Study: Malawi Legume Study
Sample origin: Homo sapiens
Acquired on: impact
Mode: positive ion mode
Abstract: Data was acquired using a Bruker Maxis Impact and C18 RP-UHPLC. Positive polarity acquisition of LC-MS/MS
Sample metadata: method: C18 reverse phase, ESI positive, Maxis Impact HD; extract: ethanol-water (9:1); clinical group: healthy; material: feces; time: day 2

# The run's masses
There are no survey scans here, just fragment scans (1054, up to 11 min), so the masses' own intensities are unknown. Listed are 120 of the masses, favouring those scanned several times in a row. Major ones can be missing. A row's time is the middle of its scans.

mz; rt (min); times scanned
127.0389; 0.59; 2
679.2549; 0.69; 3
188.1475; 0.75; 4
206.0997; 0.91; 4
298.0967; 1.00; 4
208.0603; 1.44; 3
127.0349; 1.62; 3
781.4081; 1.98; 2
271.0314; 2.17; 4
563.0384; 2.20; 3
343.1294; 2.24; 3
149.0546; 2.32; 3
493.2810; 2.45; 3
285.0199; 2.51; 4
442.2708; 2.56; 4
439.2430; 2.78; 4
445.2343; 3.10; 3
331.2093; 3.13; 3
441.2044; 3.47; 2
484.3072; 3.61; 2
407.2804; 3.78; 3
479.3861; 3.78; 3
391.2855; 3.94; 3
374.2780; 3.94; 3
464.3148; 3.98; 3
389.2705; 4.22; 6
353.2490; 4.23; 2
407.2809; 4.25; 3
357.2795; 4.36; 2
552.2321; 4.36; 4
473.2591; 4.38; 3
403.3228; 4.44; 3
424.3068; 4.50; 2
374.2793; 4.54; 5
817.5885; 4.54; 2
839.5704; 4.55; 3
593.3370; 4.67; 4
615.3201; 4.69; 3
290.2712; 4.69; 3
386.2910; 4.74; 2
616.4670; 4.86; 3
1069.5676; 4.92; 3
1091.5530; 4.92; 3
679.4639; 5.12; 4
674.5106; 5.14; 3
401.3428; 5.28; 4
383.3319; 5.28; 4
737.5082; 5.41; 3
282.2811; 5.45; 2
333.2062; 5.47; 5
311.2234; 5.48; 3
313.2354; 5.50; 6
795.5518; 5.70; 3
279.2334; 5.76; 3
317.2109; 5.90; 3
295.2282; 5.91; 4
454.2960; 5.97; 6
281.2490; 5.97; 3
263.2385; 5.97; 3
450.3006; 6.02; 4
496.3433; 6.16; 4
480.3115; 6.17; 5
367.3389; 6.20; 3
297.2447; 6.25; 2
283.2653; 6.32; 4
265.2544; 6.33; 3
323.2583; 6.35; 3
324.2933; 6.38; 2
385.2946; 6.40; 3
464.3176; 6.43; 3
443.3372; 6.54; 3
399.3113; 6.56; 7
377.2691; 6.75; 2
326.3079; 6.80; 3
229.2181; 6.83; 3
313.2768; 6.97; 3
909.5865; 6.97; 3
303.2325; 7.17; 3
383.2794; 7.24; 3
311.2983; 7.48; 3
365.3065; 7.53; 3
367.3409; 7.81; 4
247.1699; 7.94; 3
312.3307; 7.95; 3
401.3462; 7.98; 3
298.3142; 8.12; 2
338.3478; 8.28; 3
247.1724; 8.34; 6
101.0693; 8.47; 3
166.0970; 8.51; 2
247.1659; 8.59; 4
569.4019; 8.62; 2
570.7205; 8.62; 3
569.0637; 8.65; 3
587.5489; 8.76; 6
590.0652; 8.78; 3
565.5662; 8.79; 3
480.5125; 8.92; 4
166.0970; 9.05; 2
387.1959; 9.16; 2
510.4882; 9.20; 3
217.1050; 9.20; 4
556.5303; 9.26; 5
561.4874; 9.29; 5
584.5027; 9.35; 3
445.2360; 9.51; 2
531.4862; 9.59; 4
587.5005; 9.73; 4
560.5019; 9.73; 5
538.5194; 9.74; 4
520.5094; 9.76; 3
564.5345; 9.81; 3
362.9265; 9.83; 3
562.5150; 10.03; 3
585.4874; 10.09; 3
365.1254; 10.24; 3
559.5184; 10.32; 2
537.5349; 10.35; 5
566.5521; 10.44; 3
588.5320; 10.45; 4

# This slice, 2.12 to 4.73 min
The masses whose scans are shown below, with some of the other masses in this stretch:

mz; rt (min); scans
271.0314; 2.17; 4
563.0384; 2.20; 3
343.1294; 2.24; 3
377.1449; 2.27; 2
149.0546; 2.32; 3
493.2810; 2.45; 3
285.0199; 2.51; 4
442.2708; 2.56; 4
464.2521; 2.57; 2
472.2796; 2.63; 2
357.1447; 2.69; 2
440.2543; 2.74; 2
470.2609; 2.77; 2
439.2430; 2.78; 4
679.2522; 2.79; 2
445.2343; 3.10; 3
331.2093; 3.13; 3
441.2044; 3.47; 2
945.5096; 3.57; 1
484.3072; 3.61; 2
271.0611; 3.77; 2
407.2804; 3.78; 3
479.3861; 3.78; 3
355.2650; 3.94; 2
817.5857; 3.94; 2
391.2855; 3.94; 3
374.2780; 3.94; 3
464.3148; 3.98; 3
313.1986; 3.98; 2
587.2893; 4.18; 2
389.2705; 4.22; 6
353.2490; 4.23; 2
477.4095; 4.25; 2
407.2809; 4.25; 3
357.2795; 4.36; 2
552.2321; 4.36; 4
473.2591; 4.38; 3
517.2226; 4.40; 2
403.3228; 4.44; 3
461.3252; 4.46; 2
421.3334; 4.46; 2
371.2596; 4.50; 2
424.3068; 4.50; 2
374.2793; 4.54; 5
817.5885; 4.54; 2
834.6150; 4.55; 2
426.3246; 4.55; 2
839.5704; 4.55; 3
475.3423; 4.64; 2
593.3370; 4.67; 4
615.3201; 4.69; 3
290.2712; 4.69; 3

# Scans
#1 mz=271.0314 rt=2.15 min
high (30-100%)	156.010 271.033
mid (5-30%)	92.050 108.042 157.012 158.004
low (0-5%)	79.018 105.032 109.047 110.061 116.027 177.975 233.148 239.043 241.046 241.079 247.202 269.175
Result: Tentative: sulfamethizole (C9H10N4O2S2, [M+H]+), Cc1nnc(NS(=O)(=O)c2ccc(N)cc2)s1, or a close isomer.
Fragment ions: 92.050 C6H6N+ (C3H5N3O2S2 lost); 116.027 C3H6N3S+ (C6H5NO2S lost); 271.033 C9H11N4O2S2+ precursor

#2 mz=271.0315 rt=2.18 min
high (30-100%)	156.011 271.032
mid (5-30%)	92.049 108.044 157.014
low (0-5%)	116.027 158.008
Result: [M+H]+ of sulfamethizole (C9H10N4O2S2); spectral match. Cc1nnc(NS(=O)(=O)c2ccc(N)cc2)s1.
Fragment ions: 92.049 C6H6N+ (piece *c1ccc(N)cc1); 108.044 C6H6NO+ (C3H5N3OS2 lost); 116.027 C3H6N3S+ (C6H5NO2S lost); 156.011 C6H6NO2S+ (piece *S(=O)(=O)c1ccc(N)cc1); 271.032 C9H11N4O2S2+ precursor

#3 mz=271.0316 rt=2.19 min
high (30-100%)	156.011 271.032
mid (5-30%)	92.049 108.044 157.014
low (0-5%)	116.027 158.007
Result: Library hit: sulfamethizole; C9H10N4O2S2; [M+H]+; Cc1nnc(NS(=O)(=O)c2ccc(N)cc2)s1.
Fragment ions: 92.049 C6H6N+ (piece *c1ccc(N)cc1); 108.044 C6H6NO+ (C3H5N3OS2 lost); 116.027 C3H6N3S+ (C6H5NO2S lost); 156.011 C6H6NO2S+ (piece *S(=O)(=O)c1ccc(N)cc1); 271.032 C9H11N4O2S2+ precursor

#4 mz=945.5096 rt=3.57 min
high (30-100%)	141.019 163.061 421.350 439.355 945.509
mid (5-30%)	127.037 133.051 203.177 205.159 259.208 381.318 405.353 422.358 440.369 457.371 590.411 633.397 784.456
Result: C47H77O19+; most likely C47H76O19 as [M+H]+. No structure assigned. (p = 0.97).
Candidates for C47H76O19 [M+H]+, with the chance of each: 0.45 Kudzusaponin SA2, CC1(C)CC2C3=CCC4C5(C)CCC(OC6OC(C(=O)O)C(O)C(O)C6OC6OC(CO)C(O)C(O)C6O)C(C)(CO)C5CCC4(C)C3(C)CCC2(C)C(OC2OCC(O)C(O)C2O)C1O; 0.12 CC1(C)CC2C3=CCC4C5(C)CCC(OC6OC(C(=O)O)C(O)C(O)C6O)C(C)(CO)C5CCC4(C)C3(C)CCC2(C)C(OC2OCC(O)C(OC3OC(CO)C(O)C(O)C3O)C2O)C1O; 0.06 CC1(C)CC2C3=CCC4C5(C)CCC(OC6OC(C(=O)O)C(O)C(O)C6OC6OC(CO)C(O)C(O)C6O)C(C)(CO)C5CCC4(C)C3(C)CCC2(C)C(O)C1OC1OCC(O)C(O)C1O; 0.03 CC1(C)CC2C3=CCC4C5(C)CCC(OC6OC(C(=O)O)C(O)C(O)C6O)C(C)(CO)C5CCC4(C)C3(C)CCC2(C)C(OC2OCC(OC3OC(CO)C(O)C(O)C3O)C(O)C2O)C1O; 0.34 not listed
Fragment ions: 141.019 C6H5O4+; 163.061 C6H11O5+; 205.159 C14H21O+; 259.208 C18H27O+; 381.318 C27H41O+; 405.353 C30H45+; 421.350 C23H49O6+; 439.355 C30H47O2+; 457.371 C30H49O3+; 633.397 C36H57O9+; 945.509 C47H77O19+ precursor

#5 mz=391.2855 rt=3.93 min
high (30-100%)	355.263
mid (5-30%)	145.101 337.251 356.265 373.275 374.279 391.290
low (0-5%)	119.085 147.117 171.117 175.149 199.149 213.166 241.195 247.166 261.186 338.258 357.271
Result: Composition C24H39O4+; not identified further. (p = 1.00).
Fragment ions: 145.101 C11H13+; 147.117 C11H15+; 175.149 C13H19+; 261.186 C17H25O2+ (C7H14O2 lost); 337.251 C24H33O+ (3 H2O lost); 355.263 C24H35O2+ (2 H2O lost); 373.275 C24H37O3+ (H2O lost)

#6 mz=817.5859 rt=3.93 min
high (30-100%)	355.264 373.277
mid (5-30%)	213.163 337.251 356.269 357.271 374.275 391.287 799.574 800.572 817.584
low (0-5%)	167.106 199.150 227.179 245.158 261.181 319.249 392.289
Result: Composition C48H81O10+; not identified further. (p = 1.00). Likely class: Steroids and steroid derivatives.
Fragment ions: 213.163 C16H21+; 337.251 C24H33O+; 355.264 C24H35O2+; 373.277 C24H37O3+; 391.287 C24H39O4+; 799.574 C48H79O9+ (H2O lost); 817.584 C48H81O10+ precursor

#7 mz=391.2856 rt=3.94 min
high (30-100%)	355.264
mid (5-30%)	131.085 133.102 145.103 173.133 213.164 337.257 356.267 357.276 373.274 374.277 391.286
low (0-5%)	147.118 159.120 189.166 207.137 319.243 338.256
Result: Composition C24H39O4+; not identified further. (p = 1.00). Likely class: Steroids and steroid derivatives.
Fragment ions: 131.085 C10H11+; 133.102 C10H13+; 147.118 C11H15+; 173.133 C13H17+; 207.137 C13H19O2+ (C11H20O2 lost); 213.164 C16H21+ (C8H18O4 lost); 319.243 C24H31+; 355.264 C24H35O2+ (2 H2O lost); 373.274 C24H37O3+ (H2O lost); 391.286 C24H39O4+ precursor

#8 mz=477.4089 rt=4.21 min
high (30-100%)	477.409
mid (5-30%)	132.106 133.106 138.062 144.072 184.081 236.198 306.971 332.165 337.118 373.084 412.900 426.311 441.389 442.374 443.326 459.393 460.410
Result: Tentative composition C29H53N2O3+. A better scan would help confirm this.

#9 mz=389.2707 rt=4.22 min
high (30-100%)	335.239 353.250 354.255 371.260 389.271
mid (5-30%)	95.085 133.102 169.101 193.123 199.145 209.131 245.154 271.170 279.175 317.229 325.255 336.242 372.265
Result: Composition C24H37O4+; not identified further. (p = 1.00).
Fragment ions: 95.085 C7H11+; 133.102 C10H13+; 169.101 C13H13+; 193.123 C12H17O2+ (C12H20O2 lost); 245.154 C16H21O2+ (C8H16O2 lost); 271.170 C18H23O2+ (C6H14O2 lost); 317.229 C24H29+; 325.255 C23H33O+ (CH2O2 + H2O lost); 335.239 C24H31O+ (3 H2O lost); 353.250 C24H33O2+ (2 H2O lost); 371.260 C24H35O3+ (H2O lost); 389.271 C24H37O4+ precursor

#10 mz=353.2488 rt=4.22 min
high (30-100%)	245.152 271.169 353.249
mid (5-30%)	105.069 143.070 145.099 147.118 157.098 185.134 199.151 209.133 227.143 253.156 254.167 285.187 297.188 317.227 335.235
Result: Composition C24H33O2+; not identified further. May be an in-source fragment. (p = 1.00).
Fragment ions: 105.069 C8H9+; 185.134 C14H17+ (C10H16O2 lost); 209.133 C16H17+ (C8H16O2 lost); 227.143 C16H19O+ (C8H14O lost); 245.152 C16H21O2+ (C8H12 lost); 271.169 C18H23O2+ (C6H10 lost); 285.187 C19H25O2+ (C5H8 lost); 317.227 C24H29+ (2 H2O lost); 335.235 C24H31O+ (H2O lost); 353.249 C24H33O2+ precursor

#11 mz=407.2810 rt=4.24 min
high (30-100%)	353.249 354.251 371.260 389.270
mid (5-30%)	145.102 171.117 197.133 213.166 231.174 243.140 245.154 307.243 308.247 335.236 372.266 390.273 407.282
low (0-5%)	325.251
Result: [M+H]+ of C24H38O5. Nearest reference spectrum 3-alpha-7-beta-12-keto, CC(CCC(=O)O)C1CCC2C3C(O)CC4CC(O)CCC4(C)C3CC(=O)C12C; the fit is partial, so an isomer is as likely. The isomer 7-Ketodeoxycholic acid (CC(CCC(=O)O)C1CCC2C3C(=O)CC4CC(O)CCC4(C)C3CC(O)C12C) fits about as well.
Fragment ions: 145.102 C11H13+; 171.117 C13H15+; 197.133 C15H17+; 231.174 C16H23O+ (C8H16O4 lost); 245.154 C16H21O2+ (C8H18O3 lost); 307.243 C23H31+; 325.251 C23H33O+; 335.236 C24H31O+; 353.249 C24H33O2+ (3 H2O lost); 371.260 C24H35O3+ (2 H2O lost); 389.270 C24H37O4+ (H2O lost); 407.282 C24H39O5+ precursor

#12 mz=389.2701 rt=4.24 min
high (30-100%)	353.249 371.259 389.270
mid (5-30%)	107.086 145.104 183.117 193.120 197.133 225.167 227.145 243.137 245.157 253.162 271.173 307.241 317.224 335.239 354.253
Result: Appears at about the same time as scan 11, and together they fit one molecule, C24H38O5, as [M+H]+ there and [M+H-H2O]+ here. That would make the ion C24H37O4+.
Fragment ions: 107.086 C8H11+; 183.117 C14H15+; 197.133 C15H17+ (C9H20O4 lost); 227.145 C16H19O+ (C8H18O3 lost); 243.137 C16H19O2+ (C8H18O2 lost); 307.241 C23H31+; 317.224 C24H29+; 335.239 C24H31O+ (3 H2O lost); 353.249 C24H33O2+ (2 H2O lost); 371.259 C24H35O3+ (H2O lost); 389.270 C24H37O4+ precursor

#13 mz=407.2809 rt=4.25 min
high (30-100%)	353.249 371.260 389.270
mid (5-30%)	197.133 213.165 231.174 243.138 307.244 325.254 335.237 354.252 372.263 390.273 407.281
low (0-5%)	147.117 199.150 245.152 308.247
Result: Tentative: 3-alpha-7-beta-12-keto (C24H38O5, [M+H]+), CC(CCC(=O)O)C1CCC2C3C(O)CC4CC(O)CCC4(C)C3CC(=O)C12C, or a close isomer.
Fragment ions: 147.117 C11H15+; 197.133 C15H17+; 199.150 C15H19+; 213.165 C16H21+ (C8H18O5 lost); 231.174 C16H23O+ (C8H16O4 lost); 245.152 C16H21O2+ (C8H18O3 lost); 307.244 C23H31+; 325.254 C23H33O+; 335.237 C24H31O+; 353.249 C24H33O2+ (3 H2O lost); 371.260 C24H35O3+ (2 H2O lost); 389.270 C24H37O4+ (H2O lost); 407.281 C24H39O5+ precursor

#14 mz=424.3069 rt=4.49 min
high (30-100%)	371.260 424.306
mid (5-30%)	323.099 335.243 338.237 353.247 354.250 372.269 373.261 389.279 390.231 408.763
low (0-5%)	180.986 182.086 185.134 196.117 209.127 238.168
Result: Composition C24H42NO5+; not identified further. (p = 1.00).
Candidates for C24H38O5 [M+NH4]+, with the chance of each: 0.23 3-alpha-7-beta-12-keto, CC(CCC(=O)O)C1CCC2C3C(O)CC4CC(O)CCC4(C)C3CC(=O)C12C; 0.11 7-Ketodeoxycholic acid, CC(CCC(=O)O)C1CCC2C3C(=O)CC4CC(O)CCC4(C)C3CC(O)C12C; 0.04 3-Dehydrocholic acid, CC(CCC(=O)O)C1CCC2C3C(O)CC4CC(=O)CCC4(C)C3CC(O)C12C; 0.62 not listed
Fragment ions: 185.134 C14H17+; 196.117 C7H18NO5+; 353.247 C24H33O2+; 371.260 C24H35O3+ (2 H2O + NH3 lost); 424.306 C24H42NO5+ precursor

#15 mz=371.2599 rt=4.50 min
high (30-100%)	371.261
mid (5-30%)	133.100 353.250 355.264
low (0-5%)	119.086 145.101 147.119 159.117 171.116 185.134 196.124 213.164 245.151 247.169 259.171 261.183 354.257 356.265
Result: Composition C24H35O3+; not identified further. (p = 1.00).
Fragment ions: 119.086 C9H11+; 133.100 C10H13+; 145.101 C11H13+; 159.117 C12H15+; 171.116 C13H15+; 185.134 C14H17+ (C10H18O3 lost); 213.164 C16H21+ (C8H14O3 lost); 247.169 C16H23O2+ (C8H12O lost); 259.171 C17H23O2+ (C7H12O lost); 353.250 C24H33O2+ (H2O lost); 371.261 C24H35O3+ precursor

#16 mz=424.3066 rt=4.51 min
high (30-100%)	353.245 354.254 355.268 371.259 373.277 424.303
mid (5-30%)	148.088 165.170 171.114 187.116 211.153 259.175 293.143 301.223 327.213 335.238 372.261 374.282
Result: Composition C24H42NO5+; not identified further. (p = 0.98).
Candidates for C24H38O5 [M+NH4]+, with the chance of each: 0.25 3-alpha-7-beta-12-keto, CC(CCC(=O)O)C1CCC2C3C(O)CC4CC(O)CCC4(C)C3CC(=O)C12C; 0.12 7-Ketodeoxycholic acid, CC(CCC(=O)O)C1CCC2C3C(=O)CC4CC(O)CCC4(C)C3CC(O)C12C; 0.05 3beta,7alpha,12alpha-Trihydroxychol-5-en-24-oic Acid, CC(CCC(=O)O)C1CCC2C3C(O)C=C4CC(O)CCC4(C)C3CC(O)C12C; 0.03 3-Dehydrocholic acid, CC(CCC(=O)O)C1CCC2C3C(O)CC4CC(=O)CCC4(C)C3CC(O)C12C; 0.55 not listed
Fragment ions: 335.238 C24H31O+; 353.245 C24H33O2+; 371.259 C24H35O3+ (2 H2O + NH3 lost); 424.303 C24H42NO5+ precursor

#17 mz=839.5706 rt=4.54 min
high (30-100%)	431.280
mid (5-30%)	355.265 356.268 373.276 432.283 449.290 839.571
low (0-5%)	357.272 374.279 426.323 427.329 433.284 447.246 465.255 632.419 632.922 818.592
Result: Composition C48H80NaO10+; not identified further. (p = 1.00).
Fragment ions: 355.265 C24H35O2+; 373.276 C24H37O3+; 839.571 C48H80NaO10+ precursor

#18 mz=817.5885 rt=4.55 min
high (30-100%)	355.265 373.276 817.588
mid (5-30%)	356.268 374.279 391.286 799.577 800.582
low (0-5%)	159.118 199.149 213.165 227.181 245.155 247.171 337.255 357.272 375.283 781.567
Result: Composition C48H81O10+; not identified further. (p = 1.00). Likely class: Steroids and steroid derivatives.
Fragment ions: 337.255 C24H33O+; 355.265 C24H35O2+; 373.276 C24H37O3+; 391.286 C24H39O4+; 799.577 C48H79O9+ (H2O lost); 817.588 C48H81O10+ precursor

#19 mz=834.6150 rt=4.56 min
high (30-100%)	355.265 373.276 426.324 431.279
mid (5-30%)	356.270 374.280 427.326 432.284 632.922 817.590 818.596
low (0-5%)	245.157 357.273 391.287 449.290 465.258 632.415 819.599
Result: Composition C48H84NO10+; not identified further. (p = 0.97).
Fragment ions: 355.265 C24H35O2+; 373.276 C24H37O3+; 426.324 C24H44NO5+; 431.279 C26H39O5+; 449.290 C26H41O6+; 632.415 C36H58NO8+

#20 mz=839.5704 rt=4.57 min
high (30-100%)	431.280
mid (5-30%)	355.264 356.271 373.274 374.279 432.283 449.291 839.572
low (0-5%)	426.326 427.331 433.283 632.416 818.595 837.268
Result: Composition C48H80NaO10+; not identified further. (p = 1.00). Likely class: Steroids and steroid derivatives.
Fragment ions: 355.264 C24H35O2+; 839.572 C48H80NaO10+ precursor

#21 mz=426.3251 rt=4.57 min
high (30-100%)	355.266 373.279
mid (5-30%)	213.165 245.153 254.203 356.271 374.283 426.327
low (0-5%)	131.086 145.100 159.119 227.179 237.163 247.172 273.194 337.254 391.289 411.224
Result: cholic acid, CC(CCC(=O)O)C1CCC2C3C(O)CC4CC(O)CCC4(C)C3CC(O)C12C or a close isomer (C24H40O5, [M+NH4]+). (p = 0.96).
Candidates for C24H40O5 [M+NH4]+, with the chance of each: 0.44 cholic acid, CC(CCC(=O)O)C1CCC2C3C(O)CC4CC(O)CCC4(C)C3CC(O)C12C; 0.10 Muricholic acid, CC(CCC(=O)O)C1CCC2C3C(O)C(O)C4CC(O)CCC4(C)C3CCC12C; 0.07 CC(CCC(=O)O)C1C(O)CC2C3C(O)CC4CCCCC4(C)C3CC(O)C21C; 0.05 CC(CCC(=O)O)C1CC(O)C2C3CCC4CC(O)CCC4(C)C3C(O)CC12C; 0.04 1,3,12-Trihydroxycholan-24-oic acid, CC(CCC(=O)O)C1CCC2C3CCC4CC(O)CC(O)C4(C)C3CC(O)C12C; 0.30 not listed
Fragment ions: 213.165 C16H21+; 355.266 C24H35O2+

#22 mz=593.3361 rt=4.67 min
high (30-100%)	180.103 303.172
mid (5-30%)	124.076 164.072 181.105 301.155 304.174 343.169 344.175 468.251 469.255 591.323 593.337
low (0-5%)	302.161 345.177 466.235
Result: C33H45N4O6+; most likely C33H44N4O6 as [M+H]+. No structure assigned. (p = 0.99). Likely class: Tetrapyrroles and derivatives.
Candidates for C33H44N4O6 [M+H]+, with the chance of each: 0.47 Urobilinogen, CCC1=C(C)C(Cc2[nH]c(Cc3[nH]c(CC4NC(=O)C(C)=C4CC)c(C)c3CCC(=O)O)c(CCC(=O)O)c2C)NC1=O; 0.14 CCC1=C(C)C(Cc2[nH]c(Cc3[nH]c(CC4NC(=O)C(CC)=C4C)c(C)c3CCC(=O)O)c(CCC(=O)O)c2C)NC1=O; 0.39 not listed
Fragment ions: 124.076 C7H10NO+; 164.072 C9H10NO2+; 180.103 C10H14NO2+; 301.155 C17H21N2O3+; 303.172 C17H23N2O3+; 343.169 C24H23O2+; 344.175 C22H22N3O+; 593.337 C33H45N4O6+ precursor

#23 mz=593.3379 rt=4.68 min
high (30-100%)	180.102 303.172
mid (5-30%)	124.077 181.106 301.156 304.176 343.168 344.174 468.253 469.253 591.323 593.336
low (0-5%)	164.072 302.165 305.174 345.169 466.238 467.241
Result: C33H45N4O6+; most likely C33H44N4O6 as [M+H]+. No structure assigned. (p = 0.99). Likely class: Tetrapyrroles and derivatives.
Candidates for C33H44N4O6 [M+H]+, with the chance of each: 0.47 Urobilinogen, CCC1=C(C)C(Cc2[nH]c(Cc3[nH]c(CC4NC(=O)C(C)=C4CC)c(C)c3CCC(=O)O)c(CCC(=O)O)c2C)NC1=O; 0.14 CCC1=C(C)C(Cc2[nH]c(Cc3[nH]c(CC4NC(=O)C(CC)=C4C)c(C)c3CCC(=O)O)c(CCC(=O)O)c2C)NC1=O; 0.39 not listed
Fragment ions: 124.077 C7H10NO+; 164.072 C9H10NO2+; 180.102 C10H14NO2+; 301.156 C17H21N2O3+; 593.336 C33H45N4O6+ precursor

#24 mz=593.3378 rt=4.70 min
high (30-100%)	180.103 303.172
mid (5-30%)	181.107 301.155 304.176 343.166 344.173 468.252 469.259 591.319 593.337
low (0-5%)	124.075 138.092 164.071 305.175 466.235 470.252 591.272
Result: C33H45N4O6+; most likely C33H44N4O6 as [M+H]+. No structure assigned. (p = 0.99). Likely class: Tetrapyrroles and derivatives.
Candidates for C33H44N4O6 [M+H]+, with the chance of each: 0.47 Urobilinogen, CCC1=C(C)C(Cc2[nH]c(Cc3[nH]c(CC4NC(=O)C(C)=C4CC)c(C)c3CCC(=O)O)c(CCC(=O)O)c2C)NC1=O; 0.14 CCC1=C(C)C(Cc2[nH]c(Cc3[nH]c(CC4NC(=O)C(CC)=C4C)c(C)c3CCC(=O)O)c(CCC(=O)O)c2C)NC1=O; 0.39 not listed
Fragment ions: 124.075 C7H10NO+; 180.103 C10H14NO2+; 301.155 C17H21N2O3+; 303.172 C17H23N2O3+; 343.166 C19H23N2O4+; 469.259 C28H37O6+ (C5H8N4 lost); 593.337 C33H45N4O6+ precursor

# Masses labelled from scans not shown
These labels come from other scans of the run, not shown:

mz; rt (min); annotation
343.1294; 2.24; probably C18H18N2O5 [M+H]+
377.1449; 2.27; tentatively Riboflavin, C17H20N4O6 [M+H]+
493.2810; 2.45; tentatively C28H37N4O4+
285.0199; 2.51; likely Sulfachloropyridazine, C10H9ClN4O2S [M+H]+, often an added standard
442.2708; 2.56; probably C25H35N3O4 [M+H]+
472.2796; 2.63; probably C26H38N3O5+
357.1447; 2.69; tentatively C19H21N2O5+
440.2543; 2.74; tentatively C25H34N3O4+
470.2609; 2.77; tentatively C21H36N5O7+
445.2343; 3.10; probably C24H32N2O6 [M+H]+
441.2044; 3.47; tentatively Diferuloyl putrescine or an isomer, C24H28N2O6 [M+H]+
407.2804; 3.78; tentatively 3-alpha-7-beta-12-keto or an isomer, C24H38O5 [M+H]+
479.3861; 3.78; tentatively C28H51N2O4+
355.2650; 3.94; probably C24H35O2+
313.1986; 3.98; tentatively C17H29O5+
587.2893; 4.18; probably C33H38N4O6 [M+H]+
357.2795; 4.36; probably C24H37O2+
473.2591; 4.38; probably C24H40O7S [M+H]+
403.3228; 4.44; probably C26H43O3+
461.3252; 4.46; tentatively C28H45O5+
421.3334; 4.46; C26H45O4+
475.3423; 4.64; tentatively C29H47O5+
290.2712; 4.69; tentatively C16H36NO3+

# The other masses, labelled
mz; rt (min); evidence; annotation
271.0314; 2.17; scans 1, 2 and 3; putatively sulfamethizole, C9H10N4O2S2 [M+H]+, often an added standard
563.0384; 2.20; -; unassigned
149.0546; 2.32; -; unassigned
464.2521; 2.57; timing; probably [M+Na]+ of the molecule that gives 442.2708 (C25H35N3O4)
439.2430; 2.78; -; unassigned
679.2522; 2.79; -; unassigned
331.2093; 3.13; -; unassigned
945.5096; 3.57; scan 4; probably C47H76O19 [M+H]+
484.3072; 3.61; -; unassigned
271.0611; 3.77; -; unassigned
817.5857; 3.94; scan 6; C48H81O10+
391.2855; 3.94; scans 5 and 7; C24H39O4+
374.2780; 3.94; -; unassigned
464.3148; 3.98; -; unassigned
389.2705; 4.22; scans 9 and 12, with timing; probably [M+H-H2O]+ of the molecule that gives 407.2809 (tentatively 3-alpha-7-beta-12-keto or an isomer)
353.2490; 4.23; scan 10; C24H33O2+
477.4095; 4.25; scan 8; tentatively C29H53N2O3+
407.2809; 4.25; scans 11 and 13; tentatively 3-alpha-7-beta-12-keto or an isomer, C24H38O5 [M+H]+
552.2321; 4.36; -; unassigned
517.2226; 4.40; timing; probably [M+2Na-H]+ of the molecule that gives 473.2591 (C24H40O7S)
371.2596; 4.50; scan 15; C24H35O3+
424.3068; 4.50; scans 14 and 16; C24H42NO5+
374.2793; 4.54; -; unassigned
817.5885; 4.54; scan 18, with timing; probably [2M+H]+ of the molecule that gives 426.3246 (cholic acid or an isomer)
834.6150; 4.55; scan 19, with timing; probably [2M+NH4]+ of the molecule that gives 426.3246 (cholic acid or an isomer)
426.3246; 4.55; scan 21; cholic acid or an isomer, C24H40O5 [M+NH4]+
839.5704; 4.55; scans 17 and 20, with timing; probably [2M+Na]+ of the molecule that gives 426.3246 (cholic acid or an isomer)
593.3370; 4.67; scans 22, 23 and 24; probably C33H44N4O6 [M+H]+
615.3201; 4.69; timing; probably [M+Na]+ of the molecule that gives 593.3370 (C33H44N4O6)

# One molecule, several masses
- At 2.56 min, 2 masses probably come from one molecule, C25H35N3O4: 442.2708 [M+H]+ and 464.2521 [M+Na]+.
- At 4.25 min, 2 masses probably come from one molecule, tentatively 3-alpha-7-beta-12-keto or an isomer (C24H38O5): 407.2809 [M+H]+ and 389.2705 [M+H-H2O]+.
- At 4.38 min, 2 masses probably come from one molecule, C24H40O7S: 473.2591 [M+H]+ and 517.2226 [M+2Na-H]+.
- At 4.55 min, 4 masses probably come from one molecule, cholic acid or an isomer (C24H40O5): 426.3246 [M+NH4]+, 817.5885 [2M+H]+, 839.5704 [2M+Na]+ and 834.6150 [2M+NH4]+.
- At 4.67 min, 2 masses probably come from one molecule, C33H44N4O6: 593.3370 [M+H]+ and 615.3201 [M+Na]+.